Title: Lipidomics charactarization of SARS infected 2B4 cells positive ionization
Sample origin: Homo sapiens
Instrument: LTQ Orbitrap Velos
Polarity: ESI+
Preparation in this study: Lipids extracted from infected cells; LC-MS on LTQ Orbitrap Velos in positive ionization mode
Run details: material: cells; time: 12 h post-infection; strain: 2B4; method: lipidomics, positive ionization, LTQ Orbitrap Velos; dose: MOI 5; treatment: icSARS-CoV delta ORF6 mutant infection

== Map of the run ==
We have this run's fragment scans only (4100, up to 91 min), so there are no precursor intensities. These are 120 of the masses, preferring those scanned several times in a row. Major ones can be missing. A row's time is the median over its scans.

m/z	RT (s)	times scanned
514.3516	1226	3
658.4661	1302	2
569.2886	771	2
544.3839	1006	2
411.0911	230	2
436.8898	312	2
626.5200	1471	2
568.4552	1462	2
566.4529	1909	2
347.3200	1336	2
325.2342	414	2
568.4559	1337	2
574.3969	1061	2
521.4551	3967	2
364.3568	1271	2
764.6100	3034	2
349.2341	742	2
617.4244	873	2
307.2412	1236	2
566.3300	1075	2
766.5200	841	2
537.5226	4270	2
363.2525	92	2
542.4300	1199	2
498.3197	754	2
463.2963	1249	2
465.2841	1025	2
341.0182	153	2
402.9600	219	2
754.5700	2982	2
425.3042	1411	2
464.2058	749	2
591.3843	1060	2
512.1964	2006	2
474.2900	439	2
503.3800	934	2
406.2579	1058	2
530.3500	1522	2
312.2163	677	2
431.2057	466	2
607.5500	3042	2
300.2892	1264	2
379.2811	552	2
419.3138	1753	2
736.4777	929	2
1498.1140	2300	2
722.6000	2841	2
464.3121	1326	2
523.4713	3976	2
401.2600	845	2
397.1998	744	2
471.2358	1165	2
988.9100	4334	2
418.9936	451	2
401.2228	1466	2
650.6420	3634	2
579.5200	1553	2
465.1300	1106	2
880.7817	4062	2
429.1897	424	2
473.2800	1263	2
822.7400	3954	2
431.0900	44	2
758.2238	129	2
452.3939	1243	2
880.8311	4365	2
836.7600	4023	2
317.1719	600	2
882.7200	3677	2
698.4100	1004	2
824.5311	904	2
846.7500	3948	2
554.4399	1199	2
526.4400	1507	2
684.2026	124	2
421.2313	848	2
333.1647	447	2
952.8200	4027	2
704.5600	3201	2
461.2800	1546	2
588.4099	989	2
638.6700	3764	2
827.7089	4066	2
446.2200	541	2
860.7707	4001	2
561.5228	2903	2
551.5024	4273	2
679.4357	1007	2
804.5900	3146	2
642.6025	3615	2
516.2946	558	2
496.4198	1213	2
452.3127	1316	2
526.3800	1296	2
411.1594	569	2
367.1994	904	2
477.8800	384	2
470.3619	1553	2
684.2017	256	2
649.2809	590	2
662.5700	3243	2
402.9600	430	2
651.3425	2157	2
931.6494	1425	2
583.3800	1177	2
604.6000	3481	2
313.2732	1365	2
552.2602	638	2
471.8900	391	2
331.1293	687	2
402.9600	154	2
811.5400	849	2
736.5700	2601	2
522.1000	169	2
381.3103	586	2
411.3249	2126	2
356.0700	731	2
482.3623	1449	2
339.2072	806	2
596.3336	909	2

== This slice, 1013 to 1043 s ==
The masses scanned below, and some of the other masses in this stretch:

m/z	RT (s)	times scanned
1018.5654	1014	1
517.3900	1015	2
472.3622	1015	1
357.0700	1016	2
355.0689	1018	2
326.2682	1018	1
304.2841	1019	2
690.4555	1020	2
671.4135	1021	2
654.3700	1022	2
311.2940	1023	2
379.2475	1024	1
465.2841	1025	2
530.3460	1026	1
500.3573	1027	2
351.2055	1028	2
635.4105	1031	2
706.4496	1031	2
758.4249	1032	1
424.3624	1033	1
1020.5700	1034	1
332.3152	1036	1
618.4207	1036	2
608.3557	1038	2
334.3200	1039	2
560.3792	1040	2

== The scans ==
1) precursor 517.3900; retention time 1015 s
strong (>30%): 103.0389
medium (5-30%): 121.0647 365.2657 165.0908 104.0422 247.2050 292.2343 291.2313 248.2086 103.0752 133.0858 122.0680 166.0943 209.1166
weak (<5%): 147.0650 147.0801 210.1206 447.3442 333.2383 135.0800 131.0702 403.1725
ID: Low-mass fragments fit 133.0858 C6H13O3+, 121.0647 C8H9O+, 103.0752 C5H11O2+, 103.0389 C4H7O3+.

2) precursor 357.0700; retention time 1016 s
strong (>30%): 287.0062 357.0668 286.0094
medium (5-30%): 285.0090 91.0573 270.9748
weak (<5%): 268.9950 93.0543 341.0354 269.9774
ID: Ranked ion formulas (unconfirmed): C18H14FN2O3S+, score 0.20.

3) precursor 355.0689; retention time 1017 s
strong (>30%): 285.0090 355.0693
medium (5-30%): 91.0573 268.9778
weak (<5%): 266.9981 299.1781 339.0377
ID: Likely siloxane background ion.

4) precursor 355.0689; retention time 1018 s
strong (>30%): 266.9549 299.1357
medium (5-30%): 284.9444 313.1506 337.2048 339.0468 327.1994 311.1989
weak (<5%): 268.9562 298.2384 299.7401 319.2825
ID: Likely siloxane background ion. A better scan would help confirm this.

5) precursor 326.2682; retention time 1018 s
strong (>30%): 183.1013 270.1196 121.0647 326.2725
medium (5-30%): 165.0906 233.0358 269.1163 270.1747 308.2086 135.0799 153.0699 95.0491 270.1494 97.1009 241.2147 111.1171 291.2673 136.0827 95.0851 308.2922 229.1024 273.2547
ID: Ion formula probably C19H36NO3+.
Candidates for C19H32O3 [M+NH4]+, with the chance of each: 2-[2-(4-nonylphenoxy)ethoxy]ethanol, CCCCCCCCCc1ccc(OCCOCCO)cc1 (0.28) | not listed (0.72)
Assigned peaks: 95.0491 C6H7O+ | 95.0851 C7H11+ | 97.1009 C7H13+ | 111.1171 C8H15+ | 121.0647 C8H9O+ | 135.0799 C9H11O+ | 165.0906 C10H13O2+ | 183.1013 C10H15O3+ | 326.2725 C19H36NO3+ precursor

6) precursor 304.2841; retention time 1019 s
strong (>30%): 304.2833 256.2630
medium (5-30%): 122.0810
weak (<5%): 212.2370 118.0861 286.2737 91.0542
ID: [M+H]+ of C17H37NO3; a weak lead is N,N-bis(2-hydroxyethyl)tridecan-1-amine oxide, CCCCCCCCCCCCC[N+]([O-])(CCO)CCO or something close to it. Likely class: Organonitrogen compounds.
Candidates for C17H37NO3 [M+H]+, with the chance of each: N,N-bis(2-hydroxyethyl)tridecan-1-amine oxide, CCCCCCCCCCCCC[N+]([O-])(CCO)CCO (0.39) | not listed (0.61)
Assigned peaks: 91.0542 C7H7+ | 118.0861 C5H12NO2+ | 122.0810 C4H12NO3+ | 212.2370 C14H30N+ (loss of C3H8O3) | 256.2630 C16H34NO+ (loss of CH4O2) | 286.2737 C17H36NO2+ (loss of H2O) | 304.2833 C17H38NO3+ precursor

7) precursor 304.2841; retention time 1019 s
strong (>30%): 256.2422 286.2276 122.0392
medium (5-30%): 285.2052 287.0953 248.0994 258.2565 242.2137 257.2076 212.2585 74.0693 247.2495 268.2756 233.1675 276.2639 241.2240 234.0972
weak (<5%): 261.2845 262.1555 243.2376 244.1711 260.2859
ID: Composition C17H38NO3+; not identified further. A better scan would help confirm this. Some main peaks are unassigned, so the spectrum may be mixed.

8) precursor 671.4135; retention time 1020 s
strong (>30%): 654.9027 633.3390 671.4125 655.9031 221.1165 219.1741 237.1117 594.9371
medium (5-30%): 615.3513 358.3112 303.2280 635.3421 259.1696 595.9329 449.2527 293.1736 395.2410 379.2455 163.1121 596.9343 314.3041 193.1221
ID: Precursor loses C4H8 to 615.3513. Low-mass fragments fit 163.1121 C11H15O+.

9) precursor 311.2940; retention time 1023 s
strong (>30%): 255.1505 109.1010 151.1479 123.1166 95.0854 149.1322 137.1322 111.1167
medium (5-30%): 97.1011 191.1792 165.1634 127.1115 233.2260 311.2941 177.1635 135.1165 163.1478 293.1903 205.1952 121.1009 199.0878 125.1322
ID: C20H39O2+; most likely C20H38O2 as [M+H]+. No structure assigned.
Assigned peaks: 95.0854 C7H11+ | 97.1011 C7H13+ | 109.1010 C8H13+ | 111.1167 C8H15+ | 121.1009 C9H13+ | 123.1166 C9H15+ | 125.1322 C9H17+ | 127.1115 C8H15O+ | 135.1165 C10H15+ | 137.1322 C10H17+ | 149.1322 C11H17+ | 151.1479 C11H19+ | 163.1478 C12H19+ | 165.1634 C12H21+ | 233.2260 C17H29+ | 311.2941 C20H39O2+ precursor

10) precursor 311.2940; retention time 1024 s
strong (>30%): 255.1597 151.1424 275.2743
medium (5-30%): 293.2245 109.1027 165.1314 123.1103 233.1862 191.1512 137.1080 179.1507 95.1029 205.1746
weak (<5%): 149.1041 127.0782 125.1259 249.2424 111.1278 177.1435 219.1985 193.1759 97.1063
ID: Ion formula probably C20H39O2+. Some main peaks are unassigned, so the spectrum may be mixed.

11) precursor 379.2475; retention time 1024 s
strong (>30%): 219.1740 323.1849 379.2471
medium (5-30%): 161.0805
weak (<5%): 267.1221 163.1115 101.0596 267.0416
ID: Ion formula probably C22H35O5+.
Assigned peaks: 161.0805 C7H13O4+ | 163.1115 C11H15O+ | 219.1740 C15H23O+ | 267.1221 C14H19O5+ | 323.1849 C18H27O5+ (loss of C4H8) | 379.2471 C22H35O5+ precursor

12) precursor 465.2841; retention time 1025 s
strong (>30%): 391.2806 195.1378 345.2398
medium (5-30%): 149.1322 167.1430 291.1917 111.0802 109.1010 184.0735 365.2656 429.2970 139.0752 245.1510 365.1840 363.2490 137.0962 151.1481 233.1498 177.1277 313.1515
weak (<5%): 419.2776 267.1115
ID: Low-mass fragments fit 167.1430 C11H19O+, 151.1481 C11H19+, 149.1322 C11H17+, 137.0962 C9H13O+, 109.1010 C8H13+.

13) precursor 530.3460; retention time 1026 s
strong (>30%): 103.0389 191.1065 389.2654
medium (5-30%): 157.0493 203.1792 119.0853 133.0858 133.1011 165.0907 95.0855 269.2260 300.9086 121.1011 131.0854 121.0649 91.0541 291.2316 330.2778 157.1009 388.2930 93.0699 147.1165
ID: Low-mass fragments fit 157.1009 C12H13+, 147.1165 C11H15+, 133.1011 C10H13+, 133.0858 C6H13O3+, 131.0854 C10H11+, 121.1011 C9H13+, 121.0649 C8H9O+, 119.0853 C9H11+, 103.0389 C4H7O3+, 95.0855 C7H11+, 93.0699 C7H9+, 91.0541 C7H7+. Commonly read as 133.0858 (polyethylene glycol unit), though other structures fit.

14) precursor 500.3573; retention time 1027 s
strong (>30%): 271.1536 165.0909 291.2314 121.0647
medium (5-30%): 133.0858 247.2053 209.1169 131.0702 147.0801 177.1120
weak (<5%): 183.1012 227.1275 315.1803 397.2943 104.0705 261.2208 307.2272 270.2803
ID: [M+NH4]+ of C27H46O7; a weak lead is CCCCCCCCCc1ccc(OCCOCCOCCOCCOCCC(=O)OC)cc1 or something close to it.
Candidates for C27H46O7 [M+NH4]+, with the chance of each: CCCCCCCCCc1ccc(OCCOCCOCCOCCOCCC(=O)OC)cc1 (0.41) | CCCCCCCCCc1ccc(OCCOCCOCCOCCOCCCC(=O)O)cc1 (0.04) | not listed (0.55)
Assigned peaks: 121.0647 C8H9O+ | 131.0702 C6H11O3+ | 147.0801 C10H11O+ | 165.0909 C10H13O2+ | 183.1012 C10H15O3+ | 209.1169 C12H17O3+ | 247.2053 C17H27O+ | 271.1536 C14H23O5+ | 291.2314 C19H31O2+

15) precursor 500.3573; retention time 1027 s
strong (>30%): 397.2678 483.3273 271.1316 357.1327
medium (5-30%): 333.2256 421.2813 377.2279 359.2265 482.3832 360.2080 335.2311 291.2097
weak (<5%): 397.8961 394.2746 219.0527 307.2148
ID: Composition C27H50NO7+; not identified further. A better scan would help confirm this. Some main peaks are unassigned, so the spectrum may be mixed.

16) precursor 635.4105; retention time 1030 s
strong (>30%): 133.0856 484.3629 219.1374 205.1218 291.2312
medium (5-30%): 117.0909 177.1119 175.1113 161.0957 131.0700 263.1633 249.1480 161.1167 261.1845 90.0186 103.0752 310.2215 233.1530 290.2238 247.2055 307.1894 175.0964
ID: Low-mass fragments fit 117.0909 C6H13O2+, 103.0752 C5H11O2+. Ranked ion formulas (unconfirmed): C31H59N2O11+, score 0.17.

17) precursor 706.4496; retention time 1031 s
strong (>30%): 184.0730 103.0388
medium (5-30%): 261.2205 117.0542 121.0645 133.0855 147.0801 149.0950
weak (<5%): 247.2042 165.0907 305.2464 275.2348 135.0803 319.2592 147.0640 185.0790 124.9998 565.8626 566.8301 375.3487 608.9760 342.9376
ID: Low-mass fragments fit 117.0542 C5H9O3+, 103.0388 C4H7O3+.

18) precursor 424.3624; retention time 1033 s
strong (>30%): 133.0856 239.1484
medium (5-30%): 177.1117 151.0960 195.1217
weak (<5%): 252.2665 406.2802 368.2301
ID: Likely Laureth-5, CCCCCCCCCCCCOCCOCCOCCOCCOCCO or a close isomer (C22H46O6, [M+NH4]+).
Candidates for C22H46O6 [M+NH4]+, with the chance of each: Laureth-5, CCCCCCCCCCCCOCCOCCOCCOCCOCCO (0.44) | CCCCCCCCCCC(C)OCCOCCOCCOCCOCCO (0.17) | CCCCCCCCCC(CC)OCCOCCOCCOCCOCCO (0.04) | CCCCCCCC(CCCC)OCCOCCOCCOCCOCCO (0.03) | not listed (0.32)
Assigned peaks: 151.0960 C6H15O4+ | 195.1217 C8H19O5+ | 239.1484 C10H23O6+

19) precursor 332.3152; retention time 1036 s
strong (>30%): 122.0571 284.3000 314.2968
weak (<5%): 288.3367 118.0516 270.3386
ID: Ion formula probably C19H42NO3+. A better scan would help confirm this. Some main peaks are unassigned, so the spectrum may be mixed.

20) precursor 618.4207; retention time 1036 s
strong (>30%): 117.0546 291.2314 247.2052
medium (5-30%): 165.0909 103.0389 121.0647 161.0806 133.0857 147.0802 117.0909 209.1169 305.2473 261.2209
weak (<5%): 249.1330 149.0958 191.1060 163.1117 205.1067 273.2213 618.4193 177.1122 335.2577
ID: [M+NH4]+ of C32H56O10; a weak lead is CCCCCCCCCc1ccc(OCCOCCOCCOCCOCCOCCOCCOCC(=O)OC)cc1 or something close to it.
Candidates for C32H56O10 [M+NH4]+, with the chance of each: CCCCCCCCCc1ccc(OCCOCCOCCOCCOCCOCCOCCOCC(=O)OC)cc1 (0.35) | CCCCCCCCCc1ccc(OCCOCCOCCOCCOCCOCCOCCOCCC(=O)O)cc1 (0.23) | not listed (0.42)
Assigned peaks: 103.0389 C4H7O3+ | 117.0546 C5H9O3+ | 117.0909 C6H13O2+ | 121.0647 C8H9O+ | 133.0857 C6H13O3+ | 147.0802 C10H11O+ | 149.0958 C10H13O+ | 161.0806 C7H13O4+ | 165.0909 C10H13O2+ | 209.1169 C12H17O3+ | 247.2052 C17H27O+ | 249.1330 C11H21O6+ | 261.2209 C18H29O+ | 291.2314 C19H31O2+ | 305.2473 C20H33O2+ | 618.4193 C32H60NO10+ precursor

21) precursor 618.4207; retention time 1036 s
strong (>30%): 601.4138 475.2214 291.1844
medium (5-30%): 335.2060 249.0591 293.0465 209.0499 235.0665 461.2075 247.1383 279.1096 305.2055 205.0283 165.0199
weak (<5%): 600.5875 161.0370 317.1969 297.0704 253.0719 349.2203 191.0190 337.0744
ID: Ion formula probably C32H60NO10+. A better scan would help confirm this.

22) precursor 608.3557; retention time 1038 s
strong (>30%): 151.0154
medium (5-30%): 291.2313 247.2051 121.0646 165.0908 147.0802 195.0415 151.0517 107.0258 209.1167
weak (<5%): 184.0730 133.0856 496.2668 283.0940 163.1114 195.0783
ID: Low-mass fragments fit 121.0646 C8H9O+. Ranked ion formulas (unconfirmed): C29H55NO10P+, score 0.45.

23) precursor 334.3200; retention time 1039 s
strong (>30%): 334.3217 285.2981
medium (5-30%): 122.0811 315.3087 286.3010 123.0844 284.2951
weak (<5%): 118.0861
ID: Low-mass fragments fit 122.0811 C4H12NO3+, 118.0861 C5H12NO2+.

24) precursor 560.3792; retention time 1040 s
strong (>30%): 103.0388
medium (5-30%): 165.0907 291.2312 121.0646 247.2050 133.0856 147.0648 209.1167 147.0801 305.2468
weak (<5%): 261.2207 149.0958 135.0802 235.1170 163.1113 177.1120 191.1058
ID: [M+NH4]+ of C29H50O9; a weak lead is CCCCCCCCCc1ccc(OCCOCCOCCOCCOCCOCCOCC(=O)O)cc1 or something close to it.
Candidates for C29H50O9 [M+NH4]+, with the chance of each: CCCCCCCCCc1ccc(OCCOCCOCCOCCOCCOCCOCC(=O)O)cc1 (0.13) | CCC(C)CCC(CC)c1ccc(OCCOCCOCCOCCOCCOCCOCC(=O)O)cc1 (0.06) | not listed (0.81)
Assigned peaks: 103.0388 C4H7O3+ | 121.0646 C8H9O+ | 133.0856 C6H13O3+ | 147.0648 C6H11O4+ | 147.0801 C10H11O+ | 149.0958 C10H13O+ | 165.0907 C10H13O2+ | 209.1167 C12H17O3+ | 247.2050 C17H27O+ | 261.2207 C18H29O+ | 291.2312 C19H31O2+ | 305.2468 C20H33O2+

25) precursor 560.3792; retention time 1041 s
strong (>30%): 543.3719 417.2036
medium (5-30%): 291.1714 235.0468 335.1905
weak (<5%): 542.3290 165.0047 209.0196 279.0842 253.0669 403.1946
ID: Ion formula probably C29H54NO9+. A better scan would help confirm this.

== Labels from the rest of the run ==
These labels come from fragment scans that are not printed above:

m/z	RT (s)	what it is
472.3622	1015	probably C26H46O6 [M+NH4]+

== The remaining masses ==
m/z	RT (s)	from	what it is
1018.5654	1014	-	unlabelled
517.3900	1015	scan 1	unlabelled
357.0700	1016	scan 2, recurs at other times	unlabelled (perhaps background, or a peak's tail)
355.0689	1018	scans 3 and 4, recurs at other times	probably a siloxane background ion (perhaps background, or a peak's tail)
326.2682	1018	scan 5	tentatively C19H36NO3+
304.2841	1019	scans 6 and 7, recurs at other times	tentatively N,N-bis(2-hydroxyethyl)tridecan-1-amine oxide or an isomer, C17H37NO3 [M+H]+, usually a lab contaminant (perhaps background, or a peak's tail)
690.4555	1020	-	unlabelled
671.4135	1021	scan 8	unlabelled
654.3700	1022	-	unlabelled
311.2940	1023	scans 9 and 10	probably C20H38O2 [M+H]+
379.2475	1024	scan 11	tentatively C22H35O5+
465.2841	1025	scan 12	unlabelled
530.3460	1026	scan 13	unlabelled
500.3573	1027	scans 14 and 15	tentatively CCCCCCCCCc1ccc(OCCOCCOCCOCCOCCC(=O)OC)cc1 or an isomer, C27H46O7 [M+NH4]+, usually a lab contaminant
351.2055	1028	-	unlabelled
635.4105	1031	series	probably a PEG-type polymer or detergent, in a series 44.026 Da apart in neutral mass
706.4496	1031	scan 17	unlabelled
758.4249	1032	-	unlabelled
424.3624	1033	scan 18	likely Laureth-5 or an isomer, C22H46O6 [M+NH4]+, usually a lab contaminant
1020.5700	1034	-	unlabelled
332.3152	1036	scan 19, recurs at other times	tentatively C19H42NO3+ (the spectrum may be mixed) (perhaps background, or a peak's tail)
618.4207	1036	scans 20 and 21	tentatively CCCCCCCCCc1ccc(OCCOCCOCCOCCOCCOCCOCCOCC(=O)OC)cc1 or an isomer, C32H56O10 [M+NH4]+, usually a lab contaminant
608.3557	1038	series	probably a PEG-type polymer or detergent, in a series 44.026 Da apart in neutral mass
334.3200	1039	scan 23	unlabelled
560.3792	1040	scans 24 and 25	tentatively CCCCCCCCCc1ccc(OCCOCCOCCOCCOCCOCCOCC(=O)O)cc1 or an isomer, C29H50O9 [M+NH4]+, usually a lab contaminant